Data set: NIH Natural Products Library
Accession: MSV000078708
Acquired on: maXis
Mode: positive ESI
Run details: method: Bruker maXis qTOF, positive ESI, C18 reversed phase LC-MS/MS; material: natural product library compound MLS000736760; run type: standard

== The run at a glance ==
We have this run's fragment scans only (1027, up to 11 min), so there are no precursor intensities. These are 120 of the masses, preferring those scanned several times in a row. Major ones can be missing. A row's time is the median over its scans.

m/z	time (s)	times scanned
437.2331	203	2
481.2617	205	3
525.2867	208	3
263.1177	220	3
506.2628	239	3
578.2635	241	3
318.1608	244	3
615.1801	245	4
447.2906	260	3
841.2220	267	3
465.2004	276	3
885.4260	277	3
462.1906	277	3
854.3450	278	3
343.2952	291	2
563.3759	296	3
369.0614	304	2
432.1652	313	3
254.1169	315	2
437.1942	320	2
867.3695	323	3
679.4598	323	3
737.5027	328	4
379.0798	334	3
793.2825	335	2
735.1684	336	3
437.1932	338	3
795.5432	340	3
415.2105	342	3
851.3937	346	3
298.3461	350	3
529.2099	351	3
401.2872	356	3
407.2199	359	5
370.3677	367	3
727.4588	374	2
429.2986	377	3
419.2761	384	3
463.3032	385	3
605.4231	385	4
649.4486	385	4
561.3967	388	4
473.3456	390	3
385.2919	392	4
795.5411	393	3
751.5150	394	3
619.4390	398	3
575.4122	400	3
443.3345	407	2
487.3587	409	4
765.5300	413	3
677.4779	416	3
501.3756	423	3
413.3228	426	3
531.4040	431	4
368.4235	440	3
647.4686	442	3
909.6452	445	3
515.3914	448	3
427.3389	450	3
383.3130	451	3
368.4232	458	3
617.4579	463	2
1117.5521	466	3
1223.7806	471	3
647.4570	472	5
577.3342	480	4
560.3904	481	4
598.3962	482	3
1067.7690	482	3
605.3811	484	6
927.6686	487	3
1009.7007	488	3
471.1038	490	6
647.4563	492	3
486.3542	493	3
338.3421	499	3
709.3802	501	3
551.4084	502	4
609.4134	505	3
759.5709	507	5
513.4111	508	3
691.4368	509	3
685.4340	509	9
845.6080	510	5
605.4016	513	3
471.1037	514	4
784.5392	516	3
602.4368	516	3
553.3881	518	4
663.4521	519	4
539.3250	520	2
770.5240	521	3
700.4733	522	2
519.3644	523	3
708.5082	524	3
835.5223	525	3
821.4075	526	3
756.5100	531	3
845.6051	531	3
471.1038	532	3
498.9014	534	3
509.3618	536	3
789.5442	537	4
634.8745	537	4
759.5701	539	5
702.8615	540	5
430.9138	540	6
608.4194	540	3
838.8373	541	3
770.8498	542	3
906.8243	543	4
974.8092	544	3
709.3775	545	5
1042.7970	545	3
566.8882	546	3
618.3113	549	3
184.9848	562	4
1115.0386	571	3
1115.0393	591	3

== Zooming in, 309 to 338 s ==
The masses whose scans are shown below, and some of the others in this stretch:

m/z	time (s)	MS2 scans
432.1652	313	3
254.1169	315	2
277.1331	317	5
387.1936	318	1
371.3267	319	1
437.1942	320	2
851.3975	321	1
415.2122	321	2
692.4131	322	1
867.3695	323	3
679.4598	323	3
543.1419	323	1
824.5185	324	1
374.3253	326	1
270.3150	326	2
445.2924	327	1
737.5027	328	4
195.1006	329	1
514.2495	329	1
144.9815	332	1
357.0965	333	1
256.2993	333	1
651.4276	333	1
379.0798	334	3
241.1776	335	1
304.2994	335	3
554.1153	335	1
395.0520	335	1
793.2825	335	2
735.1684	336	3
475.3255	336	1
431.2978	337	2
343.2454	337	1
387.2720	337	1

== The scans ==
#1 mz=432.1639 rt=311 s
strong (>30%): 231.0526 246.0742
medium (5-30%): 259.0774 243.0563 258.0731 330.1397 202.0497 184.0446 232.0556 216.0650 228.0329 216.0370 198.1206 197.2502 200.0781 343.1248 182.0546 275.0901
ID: Tentative composition C22H26NO8+.
Peak formulas, by exact mass:
184.0446 C4H10NO7+
200.0781 C5H14NO7+
202.0497 C11H8NO3+
216.0650 C12H10NO3+
231.0526 C9H11O7+
275.0901 C15H15O5+

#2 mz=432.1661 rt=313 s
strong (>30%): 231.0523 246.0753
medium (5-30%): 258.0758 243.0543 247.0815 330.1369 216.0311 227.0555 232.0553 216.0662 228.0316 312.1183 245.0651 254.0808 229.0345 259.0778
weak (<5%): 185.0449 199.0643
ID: Tentative composition C22H26NO8+.
Peak formulas, by exact mass:
185.0449 C8H9O5+
216.0311 C11H6NO4+
216.0662 C12H10NO3+
227.0555 C10H11O6+
229.0345 C9H9O7+
231.0523 C9H11O7+
245.0651 C10H13O7+
246.0753 C13H12NO4+
254.0808 C15H12NO3+
258.0758 C14H12NO4+
330.1369 C18H20NO5+

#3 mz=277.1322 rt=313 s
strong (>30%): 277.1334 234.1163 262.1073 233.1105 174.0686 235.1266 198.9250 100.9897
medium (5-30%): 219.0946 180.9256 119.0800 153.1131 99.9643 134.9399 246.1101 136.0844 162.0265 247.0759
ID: Tentative composition C18H17N2O+. Some main peaks are unassigned, so the spectrum may be mixed.

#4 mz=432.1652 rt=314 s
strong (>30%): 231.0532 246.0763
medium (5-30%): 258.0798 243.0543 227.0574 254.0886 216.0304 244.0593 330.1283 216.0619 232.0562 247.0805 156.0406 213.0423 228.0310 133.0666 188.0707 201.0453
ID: Tentative composition C22H26NO8+.
Peak formulas, by exact mass:
133.0666 C9H9O+
188.0707 C11H10NO2+
216.0304 C11H6NO4+
227.0574 C10H11O6+
244.0593 C13H10NO4+
246.0763 C13H12NO4+
254.0886 C8H16NO8+
258.0798 C14H12NO4+

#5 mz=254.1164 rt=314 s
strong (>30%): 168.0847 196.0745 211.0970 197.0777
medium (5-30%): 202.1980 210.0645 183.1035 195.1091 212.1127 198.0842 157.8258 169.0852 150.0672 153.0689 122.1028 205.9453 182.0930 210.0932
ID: Tentative composition C16H16NO2+. Some main peaks are unassigned, so the spectrum may be mixed.

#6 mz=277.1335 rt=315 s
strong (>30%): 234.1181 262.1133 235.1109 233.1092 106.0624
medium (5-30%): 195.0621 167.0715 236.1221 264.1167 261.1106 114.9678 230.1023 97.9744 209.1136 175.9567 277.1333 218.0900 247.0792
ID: Composition C18H17N2O+; not identified further. Some main peaks are unassigned, so the spectrum may be mixed.

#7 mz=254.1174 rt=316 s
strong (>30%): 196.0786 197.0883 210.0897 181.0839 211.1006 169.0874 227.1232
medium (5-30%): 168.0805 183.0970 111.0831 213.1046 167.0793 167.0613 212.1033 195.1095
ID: C16H16NO2+; most likely C16H15NO2 as [M+H]+. No structure assigned. Some main peaks are unassigned, so the spectrum may be mixed.

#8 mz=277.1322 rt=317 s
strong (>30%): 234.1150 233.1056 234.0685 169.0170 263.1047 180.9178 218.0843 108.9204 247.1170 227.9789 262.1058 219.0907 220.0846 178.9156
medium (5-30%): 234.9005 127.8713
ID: Composition C18H17N2O+; not identified further. Some main peaks are unassigned, so the spectrum may be mixed.

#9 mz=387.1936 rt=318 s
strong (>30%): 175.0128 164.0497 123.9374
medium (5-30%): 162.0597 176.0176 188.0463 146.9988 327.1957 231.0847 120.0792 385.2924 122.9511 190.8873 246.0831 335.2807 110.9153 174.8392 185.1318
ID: Tentative composition C21H27N2O5+. A better scan would help confirm this. Some main peaks are unassigned, so the spectrum may be mixed.

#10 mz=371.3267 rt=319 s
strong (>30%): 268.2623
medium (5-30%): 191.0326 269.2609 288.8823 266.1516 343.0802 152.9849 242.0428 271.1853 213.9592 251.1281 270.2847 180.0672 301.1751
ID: Tentative composition C21H43N2O3+. Some main peaks are unassigned, so the spectrum may be mixed.

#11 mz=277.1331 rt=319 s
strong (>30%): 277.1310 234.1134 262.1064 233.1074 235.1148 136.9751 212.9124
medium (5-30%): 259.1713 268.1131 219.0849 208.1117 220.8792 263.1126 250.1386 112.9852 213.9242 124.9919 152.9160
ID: Composition C18H17N2O+; not identified further. Some main peaks are unassigned, so the spectrum may be mixed.

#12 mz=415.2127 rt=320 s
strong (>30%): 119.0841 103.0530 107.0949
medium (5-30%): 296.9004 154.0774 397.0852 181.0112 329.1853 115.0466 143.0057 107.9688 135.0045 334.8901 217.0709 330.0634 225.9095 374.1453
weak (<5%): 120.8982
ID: Tentative composition C24H31O6+. A better scan would help confirm this.
Peak formulas, by exact mass:
103.0530 C8H7+
119.0841 C9H11+
217.0709 C9H13O6+

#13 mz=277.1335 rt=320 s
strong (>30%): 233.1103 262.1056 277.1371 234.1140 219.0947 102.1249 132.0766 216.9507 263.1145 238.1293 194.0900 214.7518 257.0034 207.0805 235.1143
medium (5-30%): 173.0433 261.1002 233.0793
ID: Tentative composition C18H17N2O+. Some main peaks are unassigned, so the spectrum may be mixed.

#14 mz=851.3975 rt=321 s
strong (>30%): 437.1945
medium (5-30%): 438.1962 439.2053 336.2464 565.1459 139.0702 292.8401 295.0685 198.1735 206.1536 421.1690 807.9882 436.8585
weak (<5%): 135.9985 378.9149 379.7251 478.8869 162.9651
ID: Tentative composition C48H60NaO12+. A better scan would help confirm this.
Peak formulas, by exact mass:
295.0685 C10H15O10+
565.1459 C31H26NaO9+

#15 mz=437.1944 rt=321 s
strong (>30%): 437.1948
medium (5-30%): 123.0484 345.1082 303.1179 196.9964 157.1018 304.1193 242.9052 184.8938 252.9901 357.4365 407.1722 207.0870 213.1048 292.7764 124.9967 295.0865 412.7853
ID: Tentative composition C24H30NaO6+. A better scan would help confirm this.

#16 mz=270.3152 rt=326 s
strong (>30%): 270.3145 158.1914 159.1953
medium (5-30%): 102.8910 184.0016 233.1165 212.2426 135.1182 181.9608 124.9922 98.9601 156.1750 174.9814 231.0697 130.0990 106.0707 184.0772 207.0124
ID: Tentative composition C18H40N+. Some main peaks are unassigned, so the spectrum may be mixed.

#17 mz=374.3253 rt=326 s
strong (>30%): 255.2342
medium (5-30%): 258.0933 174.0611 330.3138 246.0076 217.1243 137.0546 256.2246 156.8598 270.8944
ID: Ranked ion formulas (unconfirmed): C21H44NO4+, score 0.09.

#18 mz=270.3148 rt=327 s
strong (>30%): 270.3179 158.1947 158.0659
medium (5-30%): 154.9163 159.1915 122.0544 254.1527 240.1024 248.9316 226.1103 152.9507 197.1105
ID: Composition C18H40N+; not identified further. A better scan would help confirm this. Some main peaks are unassigned, so the spectrum may be mixed.

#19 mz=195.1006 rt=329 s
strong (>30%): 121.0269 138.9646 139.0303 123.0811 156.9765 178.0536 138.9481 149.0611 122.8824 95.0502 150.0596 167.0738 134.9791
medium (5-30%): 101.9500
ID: C11H15O3+; most likely C11H14O3 as [M+H]+. No structure assigned. Some main peaks are unassigned, so the spectrum may be mixed.

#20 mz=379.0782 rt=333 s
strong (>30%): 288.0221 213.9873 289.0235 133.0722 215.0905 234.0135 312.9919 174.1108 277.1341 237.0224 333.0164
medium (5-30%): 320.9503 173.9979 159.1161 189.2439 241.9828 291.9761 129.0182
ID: Ranked ion formulas (unconfirmed): C17H19N2O4S2+, score 0.12.

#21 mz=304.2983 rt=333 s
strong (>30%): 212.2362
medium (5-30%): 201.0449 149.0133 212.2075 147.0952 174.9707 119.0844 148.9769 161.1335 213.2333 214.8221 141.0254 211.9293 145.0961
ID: Tentative composition C21H38N+.

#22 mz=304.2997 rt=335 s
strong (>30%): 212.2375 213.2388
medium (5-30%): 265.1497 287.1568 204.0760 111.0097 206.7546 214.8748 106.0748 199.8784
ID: Tentative composition C21H38N+. Some main peaks are unassigned, so the spectrum may be mixed.

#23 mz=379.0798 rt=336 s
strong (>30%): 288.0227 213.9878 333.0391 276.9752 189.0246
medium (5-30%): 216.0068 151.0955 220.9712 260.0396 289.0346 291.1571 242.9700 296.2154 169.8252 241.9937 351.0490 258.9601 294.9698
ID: Ranked ion formulas (unconfirmed): C13H19N2O9S+, score 0.09. Precursor loses C2H4 to 351.0490, C2H6O to 333.0391.

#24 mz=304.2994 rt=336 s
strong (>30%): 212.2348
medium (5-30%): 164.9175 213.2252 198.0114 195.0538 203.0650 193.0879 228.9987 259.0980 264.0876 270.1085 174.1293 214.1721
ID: Tentative composition C21H38N+. Some main peaks are unassigned, so the spectrum may be mixed.

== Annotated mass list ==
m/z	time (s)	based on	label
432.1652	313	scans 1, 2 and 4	tentatively C22H26NO8+
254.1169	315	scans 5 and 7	probably C16H15NO2 [M+H]+ (the spectrum may be mixed)
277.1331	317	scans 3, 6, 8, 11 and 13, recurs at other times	tentatively C18H17N2O+ (the spectrum may be mixed) (perhaps background, or a peak's tail)
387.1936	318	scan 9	tentatively C21H27N2O5+ (the spectrum may be mixed)
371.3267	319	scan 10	tentatively C21H43N2O3+ (the spectrum may be mixed)
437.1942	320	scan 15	tentatively C24H30NaO6+
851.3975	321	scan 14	tentatively C48H60NaO12+
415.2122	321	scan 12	tentatively C24H31O6+
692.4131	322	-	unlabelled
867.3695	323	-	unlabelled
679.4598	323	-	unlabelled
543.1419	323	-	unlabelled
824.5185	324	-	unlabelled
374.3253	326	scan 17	unlabelled
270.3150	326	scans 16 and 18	tentatively C18H40N+ (the spectrum may be mixed)
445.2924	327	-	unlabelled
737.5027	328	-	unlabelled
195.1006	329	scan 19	probably C11H14O3 [M+H]+ (the spectrum may be mixed)
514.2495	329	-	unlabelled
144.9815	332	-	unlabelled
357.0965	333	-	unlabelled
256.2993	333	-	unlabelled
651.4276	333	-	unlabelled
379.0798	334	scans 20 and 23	unlabelled
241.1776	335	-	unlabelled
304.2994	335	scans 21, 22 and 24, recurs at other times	tentatively C21H38N+ (perhaps background, or a peak's tail)
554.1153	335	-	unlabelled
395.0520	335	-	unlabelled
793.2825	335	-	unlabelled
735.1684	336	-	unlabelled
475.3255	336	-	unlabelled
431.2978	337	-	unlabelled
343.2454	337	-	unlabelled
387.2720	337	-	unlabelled